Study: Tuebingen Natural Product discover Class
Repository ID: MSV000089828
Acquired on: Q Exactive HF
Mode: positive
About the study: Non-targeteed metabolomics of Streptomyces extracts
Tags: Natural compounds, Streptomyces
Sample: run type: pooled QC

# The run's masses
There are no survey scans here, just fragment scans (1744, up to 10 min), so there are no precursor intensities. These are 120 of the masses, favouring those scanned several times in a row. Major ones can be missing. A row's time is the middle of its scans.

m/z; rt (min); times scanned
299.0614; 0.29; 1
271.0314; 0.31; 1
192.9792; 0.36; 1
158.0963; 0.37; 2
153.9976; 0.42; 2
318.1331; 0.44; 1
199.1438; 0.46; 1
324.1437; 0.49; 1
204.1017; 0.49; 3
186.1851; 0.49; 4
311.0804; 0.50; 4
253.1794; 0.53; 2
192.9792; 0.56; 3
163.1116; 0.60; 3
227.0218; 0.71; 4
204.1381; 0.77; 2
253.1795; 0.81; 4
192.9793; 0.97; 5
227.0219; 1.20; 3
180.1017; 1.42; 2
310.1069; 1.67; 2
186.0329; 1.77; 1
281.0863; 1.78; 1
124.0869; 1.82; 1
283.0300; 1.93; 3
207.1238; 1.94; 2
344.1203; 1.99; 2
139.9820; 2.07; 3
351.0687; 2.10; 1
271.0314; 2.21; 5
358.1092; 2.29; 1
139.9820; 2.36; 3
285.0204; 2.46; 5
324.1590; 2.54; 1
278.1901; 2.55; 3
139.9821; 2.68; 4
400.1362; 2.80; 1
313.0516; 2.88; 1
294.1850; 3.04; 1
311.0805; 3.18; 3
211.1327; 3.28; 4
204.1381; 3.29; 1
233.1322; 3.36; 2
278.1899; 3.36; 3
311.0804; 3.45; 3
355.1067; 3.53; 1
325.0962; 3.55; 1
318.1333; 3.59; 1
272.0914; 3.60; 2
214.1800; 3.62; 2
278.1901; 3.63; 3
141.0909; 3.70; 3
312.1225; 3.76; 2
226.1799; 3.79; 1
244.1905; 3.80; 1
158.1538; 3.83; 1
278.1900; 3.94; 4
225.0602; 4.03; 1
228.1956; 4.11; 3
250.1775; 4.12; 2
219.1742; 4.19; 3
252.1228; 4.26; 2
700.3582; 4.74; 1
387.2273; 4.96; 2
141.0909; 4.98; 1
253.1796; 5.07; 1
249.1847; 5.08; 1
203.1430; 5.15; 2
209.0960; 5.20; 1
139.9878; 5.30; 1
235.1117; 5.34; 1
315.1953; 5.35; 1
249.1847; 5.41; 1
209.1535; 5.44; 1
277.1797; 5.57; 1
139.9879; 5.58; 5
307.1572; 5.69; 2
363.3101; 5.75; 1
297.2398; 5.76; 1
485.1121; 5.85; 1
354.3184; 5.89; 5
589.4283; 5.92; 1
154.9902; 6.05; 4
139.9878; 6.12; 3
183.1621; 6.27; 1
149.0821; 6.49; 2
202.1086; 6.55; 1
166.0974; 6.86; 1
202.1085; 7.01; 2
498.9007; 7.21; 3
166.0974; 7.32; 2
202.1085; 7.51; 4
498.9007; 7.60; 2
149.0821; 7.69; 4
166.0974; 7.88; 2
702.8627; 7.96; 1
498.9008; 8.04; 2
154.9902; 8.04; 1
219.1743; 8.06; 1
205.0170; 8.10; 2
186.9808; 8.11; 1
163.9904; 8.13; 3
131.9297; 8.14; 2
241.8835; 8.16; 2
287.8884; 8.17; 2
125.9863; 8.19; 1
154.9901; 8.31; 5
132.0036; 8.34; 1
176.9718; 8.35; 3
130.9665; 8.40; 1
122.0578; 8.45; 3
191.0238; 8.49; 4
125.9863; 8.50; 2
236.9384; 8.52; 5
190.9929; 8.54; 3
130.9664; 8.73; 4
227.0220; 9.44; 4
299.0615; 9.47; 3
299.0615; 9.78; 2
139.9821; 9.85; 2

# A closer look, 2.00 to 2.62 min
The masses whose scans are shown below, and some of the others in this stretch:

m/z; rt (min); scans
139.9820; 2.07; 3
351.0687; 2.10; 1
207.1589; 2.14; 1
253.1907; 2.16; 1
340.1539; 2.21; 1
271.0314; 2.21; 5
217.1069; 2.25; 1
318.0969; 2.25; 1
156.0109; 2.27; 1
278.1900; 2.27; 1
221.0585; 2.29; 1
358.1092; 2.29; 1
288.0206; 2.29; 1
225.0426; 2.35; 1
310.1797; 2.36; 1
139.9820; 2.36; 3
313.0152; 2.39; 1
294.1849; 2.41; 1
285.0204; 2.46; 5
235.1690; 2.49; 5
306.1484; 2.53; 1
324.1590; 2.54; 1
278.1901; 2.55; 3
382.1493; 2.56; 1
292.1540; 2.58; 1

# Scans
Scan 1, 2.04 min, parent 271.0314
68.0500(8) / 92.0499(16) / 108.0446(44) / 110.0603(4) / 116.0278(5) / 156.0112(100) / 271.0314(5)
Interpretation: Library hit: sulfamethizole; C9H10N4O2S2; [M+H]+; c1cc(S(=O)(=O)Nc2nnc(C)s2)ccc1N.
Fragment ions:
- m/z 271.0314 precursor
- m/z 156.0112 C6H6NO2S+ from *S(=O)(=O)c1ccc(N)cc1
- m/z 116.0278 C3H6N3S+
- m/z 110.0603 C6H8NO+
- m/z 108.0446 C6H6NO+
- m/z 92.0499 C6H6N+ from *c1ccc(N)cc1
- m/z 68.0500 C4H6N+

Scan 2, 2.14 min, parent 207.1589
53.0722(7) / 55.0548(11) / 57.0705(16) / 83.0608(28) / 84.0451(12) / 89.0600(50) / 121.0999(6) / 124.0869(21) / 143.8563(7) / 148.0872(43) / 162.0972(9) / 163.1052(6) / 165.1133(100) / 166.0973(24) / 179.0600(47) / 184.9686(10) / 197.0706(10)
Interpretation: C10H23O4+; most likely C10H22O4 as [M+H]+. No structure assigned.

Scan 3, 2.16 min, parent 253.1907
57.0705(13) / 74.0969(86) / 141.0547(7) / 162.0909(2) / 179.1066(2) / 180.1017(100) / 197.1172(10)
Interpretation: Ion formula probably C14H25N2O2+.
Fragment ions:
- m/z 180.1017 C10H14NO2+ (loss of C4H11N)
- m/z 74.0969 C4H12N+
- m/z 57.0705 C4H9+

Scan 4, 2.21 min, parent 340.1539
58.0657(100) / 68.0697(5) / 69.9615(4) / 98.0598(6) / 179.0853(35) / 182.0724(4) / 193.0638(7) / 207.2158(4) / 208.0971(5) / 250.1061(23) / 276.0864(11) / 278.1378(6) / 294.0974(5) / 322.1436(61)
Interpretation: Composition C20H22NO4+; not identified further.
Fragment ions:
- m/z 322.1436 C20H20NO3+ (loss of H2O)
- m/z 208.0971 C11H14NO3+
- m/z 179.0853 C14H11+
- m/z 98.0598 C5H8NO+
- m/z 58.0657 C3H8N+

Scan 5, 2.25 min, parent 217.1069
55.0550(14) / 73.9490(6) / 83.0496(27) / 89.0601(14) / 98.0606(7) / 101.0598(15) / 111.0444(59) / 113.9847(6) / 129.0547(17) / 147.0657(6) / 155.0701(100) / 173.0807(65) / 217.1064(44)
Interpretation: [M+H]+ of C10H16O5; best candidate, uncertain: Lactone G (AA-DEG), O=C1CCCCC(=O)OCCOCCO1.
Possible structures for C10H16O5 [M+H]+ (probability):
- Lactone G (AA-DEG), O=C1CCCCC(=O)OCCOCCO1: 61%
- something else: 39%
Fragment ions:
- m/z 217.1064 precursor
- m/z 173.0807 C8H13O4+ (loss of C2H4O)
- m/z 155.0701 C8H11O3+ (loss of C2H6O2)
- m/z 147.0657 C6H11O4+ (loss of C4H6O)
- m/z 129.0547 C6H9O3+ (loss of C4H8O2)
- m/z 111.0444 C6H7O2+
- m/z 101.0598 C5H9O2+
- m/z 89.0601 C4H9O2+
- m/z 83.0496 C5H7O+
- m/z 55.0550 C4H7+

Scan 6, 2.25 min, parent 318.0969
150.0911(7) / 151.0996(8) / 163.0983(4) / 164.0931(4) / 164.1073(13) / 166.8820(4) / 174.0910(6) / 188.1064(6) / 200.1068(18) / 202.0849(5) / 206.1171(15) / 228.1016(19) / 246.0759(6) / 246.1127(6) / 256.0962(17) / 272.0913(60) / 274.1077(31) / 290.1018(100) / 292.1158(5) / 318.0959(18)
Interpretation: Composition C16H16NO6+; not identified further.
Fragment ions:
- m/z 318.0959 precursor
- m/z 290.1018 C15H16NO5+ (loss of CO)
- m/z 274.1077 C15H16NO4+ (loss of CO2)
- m/z 272.0913 C15H14NO4+ (loss of CH2O2)
- m/z 256.0962 C15H14NO3+ (loss of CH2O3)
- m/z 246.1127 C14H16NO3+ (loss of C2O3)
- m/z 246.0759 C13H12NO4+ (loss of C3H4O2)
- m/z 228.1016 C14H14NO2+ (loss of C2H2O4)
- m/z 200.1068 C13H14NO+
- m/z 188.1064 C12H14NO+
- m/z 174.0910 C11H12NO+
- m/z 150.0911 C9H12NO+

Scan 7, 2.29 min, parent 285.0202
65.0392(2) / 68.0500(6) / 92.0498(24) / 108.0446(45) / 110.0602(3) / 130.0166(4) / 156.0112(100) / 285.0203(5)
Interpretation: Sulfachloropyridazine, C10H9ClN4O2S, [M+H]+, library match (level 2). SMILES Nc1ccc(S(=O)(=O)Nc2ccc(Cl)nn2)cc1. Compound class: Benzenoids / Benzene and substituted derivatives.
Fragment ions:
- m/z 285.0203 precursor
- m/z 156.0112 C6H6NO2S+ from *S(=O)(=O)c1ccc(N)cc1
- m/z 130.0166 C4H5ClN3+ from *Nc1ccc(Cl)nn1
- m/z 110.0602 C6H8NO+
- m/z 108.0446 C6H6NO+
- m/z 92.0498 C6H6N+ from *c1ccc(N)cc1
- m/z 68.0500 C4H6N+
- m/z 65.0392 C5H5+

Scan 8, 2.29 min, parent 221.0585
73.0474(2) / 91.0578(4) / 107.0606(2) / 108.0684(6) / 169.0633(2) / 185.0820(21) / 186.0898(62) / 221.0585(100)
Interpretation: C10H10ClN4+; most likely C10H9ClN4 as [M+H]+. No structure assigned.
Possible structures for C10H9ClN4 [M+H]+ (probability):
- 4-N-(6-chloropyridazin-3-yl)benzene-1,4-diamine, Nc1ccc(Nc2ccc(Cl)nn2)cc1: 29%
- 4-N-(5-chloropyrimidin-2-yl)benzene-1,4-diamine, Nc1ccc(Nc2ncc(Cl)cn2)cc1: 4%
- Nc1ccc(Nc2nccc(Cl)n2)cc1 (in silico): 3%
- something else: 64%
Fragment ions:
- m/z 221.0585 precursor
- m/z 186.0898 C10H10N4+•
- m/z 185.0820 C10H9N4+ (loss of HCl)
- m/z 108.0684 C6H8N2+•

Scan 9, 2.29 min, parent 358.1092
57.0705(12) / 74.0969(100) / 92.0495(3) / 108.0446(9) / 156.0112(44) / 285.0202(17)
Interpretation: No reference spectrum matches. No formula scored well. Low-mass fragments fit 108.0446 C6H6NO+, 74.0969 C4H12N+.

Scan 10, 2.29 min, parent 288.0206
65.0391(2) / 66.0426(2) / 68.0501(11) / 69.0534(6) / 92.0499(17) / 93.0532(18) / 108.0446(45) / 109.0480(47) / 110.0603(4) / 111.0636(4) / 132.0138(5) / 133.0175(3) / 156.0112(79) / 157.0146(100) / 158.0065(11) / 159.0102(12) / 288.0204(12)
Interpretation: Composition C10H11ClN3O3S+; not identified further.
Fragment ions:
- m/z 288.0204 precursor
- m/z 159.0102 C4H5N3O2S+•
- m/z 156.0112 C6H6NO2S+
- m/z 110.0603 C6H8NO+
- m/z 108.0446 C6H6NO+
- m/z 92.0499 C6H6N+
- m/z 68.0501 C4H6N+

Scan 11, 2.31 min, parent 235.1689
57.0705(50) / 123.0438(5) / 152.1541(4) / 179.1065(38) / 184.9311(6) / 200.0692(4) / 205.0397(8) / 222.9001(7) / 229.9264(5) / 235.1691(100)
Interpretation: [M+H]+ of C15H22O2; a weak lead is 3,5-Ditert-butyl-4-hydroxybenzaldehyde, CC(C)(C)c1cc(C=O)cc(C(C)(C)C)c1O or something close to it.
Possible structures for C15H22O2 [M+H]+ (probability):
- 3,5-Ditert-butyl-4-hydroxybenzaldehyde, CC(C)(C)c1cc(C=O)cc(C(C)(C)C)c1O: 43%
- 3,5-Di-tert-butylsalicylaldehyde, CC(C)(C)c1cc(C=O)c(O)c(C(C)(C)C)c1: 6%
- something else: 51%
Fragment ions:
- m/z 235.1691 precursor
- m/z 179.1065 C11H15O2+ (loss of C4H8)
- m/z 123.0438 C7H7O2+
- m/z 57.0705 C4H9+

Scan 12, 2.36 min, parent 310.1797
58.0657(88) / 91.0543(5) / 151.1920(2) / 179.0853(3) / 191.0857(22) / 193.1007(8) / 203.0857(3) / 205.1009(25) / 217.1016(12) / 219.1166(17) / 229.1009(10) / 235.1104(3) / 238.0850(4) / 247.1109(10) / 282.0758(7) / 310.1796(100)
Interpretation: Composition C20H24NO2+; not identified further.
Fragment ions:
- m/z 310.1796 precursor
- m/z 229.1009 C18H13+
- m/z 219.1166 C17H15+ (loss of C3H9NO2)
- m/z 217.1016 C17H13+
- m/z 205.1009 C16H13+
- m/z 193.1007 C15H13+
- m/z 191.0857 C15H11+
- m/z 91.0543 C7H7+
- m/z 58.0657 C3H8N+

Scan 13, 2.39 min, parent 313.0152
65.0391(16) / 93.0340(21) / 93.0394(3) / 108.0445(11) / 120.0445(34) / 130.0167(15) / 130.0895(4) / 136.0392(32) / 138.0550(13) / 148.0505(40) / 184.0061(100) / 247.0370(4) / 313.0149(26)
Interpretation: C11H10ClN4O3S+; most likely C11H9ClN4O3S as [M+H]+. No structure assigned. Class: Benzene and substituted derivatives.
Possible structures for C11H9ClN4O3S [M+H]+ (probability):
- N-[4-[(6-chloropyridazin-3-yl)sulfamoyl]phenyl]formamide, O=CNc1ccc(S(=O)(=O)Nc2ccc(Cl)nn2)cc1 (in silico): 23%
- something else: 77%
Fragment ions:
- m/z 313.0149 precursor
- m/z 184.0061 C7H6NO3S+
- m/z 148.0505 C7H6N3O+
- m/z 138.0550 C7H8NO2+
- m/z 136.0392 C7H6NO2+
- m/z 130.0167 C4H5ClN3+
- m/z 120.0445 C7H6NO+
- m/z 108.0445 C6H6NO+
- m/z 93.0340 C6H5O+
- m/z 65.0391 C5H5+

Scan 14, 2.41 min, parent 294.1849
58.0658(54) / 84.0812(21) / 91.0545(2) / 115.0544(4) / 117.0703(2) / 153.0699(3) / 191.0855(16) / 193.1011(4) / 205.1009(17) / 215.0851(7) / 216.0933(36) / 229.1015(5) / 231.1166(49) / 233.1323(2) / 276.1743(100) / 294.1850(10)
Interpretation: Likely E-10-Hydroxyamitriptyline, CN(C)CCC=C1c2ccccc2CC(O)c2ccccc21 (C20H23NO, [M+H]+). Class: Dibenzocycloheptenes.
Possible structures for C20H23NO [M+H]+ (probability):
- E-10-Hydroxyamitriptyline, CN(C)CCC=C1c2ccccc2CC(O)c2ccccc21: 72%
- CN(C)CCCC1(O)c2ccccc2C=Cc2ccccc21: 5%
- something else: 23%
Fragment ions:
- m/z 294.1850 precursor
- m/z 276.1743 C20H22N+ (loss of H2O)
- m/z 231.1166 C18H15+
- m/z 216.0933 C17H12+•
- m/z 205.1009 C16H13+ (loss of C4H11NO)
- m/z 191.0855 C15H11+
- m/z 84.0812 C5H10N+
- m/z 58.0658 C3H8N+ dimethyliminium

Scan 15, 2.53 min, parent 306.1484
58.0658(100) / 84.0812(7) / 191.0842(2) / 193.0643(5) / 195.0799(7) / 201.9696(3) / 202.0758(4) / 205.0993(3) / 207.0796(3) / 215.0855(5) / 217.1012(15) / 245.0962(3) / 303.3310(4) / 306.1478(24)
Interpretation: Ion formula probably C20H20NO2+.
Fragment ions:
- m/z 306.1478 precursor
- m/z 217.1012 C17H13+ (loss of C3H7NO2)
- m/z 215.0855 C17H11+ (loss of C3H9NO2)
- m/z 195.0799 C14H11O+
- m/z 193.0643 C14H9O+
- m/z 84.0812 C5H10N+
- m/z 58.0658 C3H8N+

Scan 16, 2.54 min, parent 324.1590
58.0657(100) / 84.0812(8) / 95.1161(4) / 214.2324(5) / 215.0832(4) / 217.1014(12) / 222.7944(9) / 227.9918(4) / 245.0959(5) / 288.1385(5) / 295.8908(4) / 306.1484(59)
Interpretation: C20H22NO3+; most likely C20H21NO3 as [M+H]+. No structure assigned.
Fragment ions:
- m/z 306.1484 C20H20NO2+ (loss of H2O)
- m/z 288.1385 C20H18NO+ (loss of 2 H2O)
- m/z 245.0959 C18H13O+
- m/z 217.1014 C17H13+
- m/z 84.0812 C5H10N+
- m/z 58.0657 C3H8N+

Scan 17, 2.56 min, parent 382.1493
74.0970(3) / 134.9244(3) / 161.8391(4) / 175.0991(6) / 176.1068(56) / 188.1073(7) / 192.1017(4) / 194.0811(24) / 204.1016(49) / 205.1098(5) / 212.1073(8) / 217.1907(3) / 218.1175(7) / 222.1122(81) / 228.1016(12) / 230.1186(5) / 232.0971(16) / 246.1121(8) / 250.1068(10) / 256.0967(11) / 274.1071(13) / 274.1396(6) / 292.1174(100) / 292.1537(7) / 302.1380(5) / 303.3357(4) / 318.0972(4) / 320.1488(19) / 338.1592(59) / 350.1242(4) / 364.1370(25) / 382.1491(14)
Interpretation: C18H24NO8+; most likely C18H23NO8 as [M+H]+. No structure assigned.
Fragment ions:
- m/z 382.1491 precursor
- m/z 350.1242 C17H20NO7+ (loss of CH4O)
- m/z 338.1592 C17H24NO6+ (loss of CO2)
- m/z 320.1488 C17H22NO5+ (loss of CH2O3)
- m/z 292.1537 C16H22NO4+ (loss of C2H2O4)
- m/z 292.1174 C15H18NO5+ (loss of C3H6O3)
- m/z 274.1071 C15H16NO4+
- m/z 256.0967 C15H14NO3+
- m/z 250.1068 C13H16NO4+
- m/z 246.1121 C14H16NO3+
- m/z 232.0971 C13H14NO3+
- m/z 230.1186 C14H16NO2+
- m/z 228.1016 C14H14NO2+
- m/z 222.1122 C12H16NO3+
- m/z 218.1175 C13H16NO2+
- m/z 212.1073 C14H14NO+
- m/z 204.1016 C12H14NO2+
- m/z 194.0811 C10H12NO3+
- m/z 192.1017 C11H14NO2+
- m/z 188.1073 C12H14NO+
- m/z 176.1068 C11H14NO+

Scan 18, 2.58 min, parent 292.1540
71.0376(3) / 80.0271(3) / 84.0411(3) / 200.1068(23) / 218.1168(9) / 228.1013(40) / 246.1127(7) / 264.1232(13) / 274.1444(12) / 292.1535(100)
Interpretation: C16H22NO4+; most likely C16H21NO4 as [M+H]+. No structure assigned.
Fragment ions:
- m/z 292.1535 precursor
- m/z 274.1444 C16H20NO3+ (loss of H2O)
- m/z 264.1232 C14H18NO4+ (loss of C2H4)
- m/z 246.1127 C14H16NO3+ (loss of C2H6O)
- m/z 228.1013 C14H14NO2+
- m/z 218.1168 C13H16NO2+ (loss of C3H6O2)
- m/z 200.1068 C13H14NO+ (loss of C3H8O3)

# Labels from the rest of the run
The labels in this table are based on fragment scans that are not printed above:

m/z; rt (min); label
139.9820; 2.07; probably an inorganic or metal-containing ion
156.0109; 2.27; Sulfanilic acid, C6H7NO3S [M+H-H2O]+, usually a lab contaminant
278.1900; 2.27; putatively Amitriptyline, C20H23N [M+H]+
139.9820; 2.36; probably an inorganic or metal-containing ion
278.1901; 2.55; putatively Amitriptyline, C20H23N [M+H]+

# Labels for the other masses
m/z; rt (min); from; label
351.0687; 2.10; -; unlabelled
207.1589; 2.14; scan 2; probably C10H22O4 [M+H]+
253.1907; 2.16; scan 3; tentatively C14H25N2O2+
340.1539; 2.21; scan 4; C20H22NO4+
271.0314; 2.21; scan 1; putatively sulfamethizole, C9H10N4O2S2 [M+H]+, often an added standard
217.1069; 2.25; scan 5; tentatively Lactone G (AA-DEG), C10H16O5 [M+H]+, usually a lab contaminant
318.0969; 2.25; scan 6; C16H16NO6+
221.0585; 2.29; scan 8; probably C10H9ClN4 [M+H]+
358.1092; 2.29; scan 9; unlabelled
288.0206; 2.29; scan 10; C10H11ClN3O3S+
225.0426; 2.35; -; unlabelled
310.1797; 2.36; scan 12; C20H24NO2+
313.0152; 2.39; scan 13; probably C11H9ClN4O3S [M+H]+
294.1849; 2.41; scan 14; likely E-10-Hydroxyamitriptyline, C20H23NO [M+H]+
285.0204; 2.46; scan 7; putatively Sulfachloropyridazine, C10H9ClN4O2S [M+H]+, often an added standard
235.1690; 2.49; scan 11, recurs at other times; tentatively 3,5-Ditert-butyl-4-hydroxybenzaldehyde or an isomer, C15H22O2 [M+H]+, usually a lab contaminant (perhaps background, or a peak's tail)
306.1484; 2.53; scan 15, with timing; probably [M+H-H2O]+ of the molecule that gives 324.1590 (C20H21NO3)
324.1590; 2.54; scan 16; probably C20H21NO3 [M+H]+
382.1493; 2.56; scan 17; probably C18H23NO8 [M+H]+
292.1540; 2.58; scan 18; probably C16H21NO4 [M+H]+

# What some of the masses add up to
- At 2.54 min, 2 masses probably come from one molecule, C20H21NO3: 324.1590 [M+H]+ and 306.1484 [M+H-H2O]+.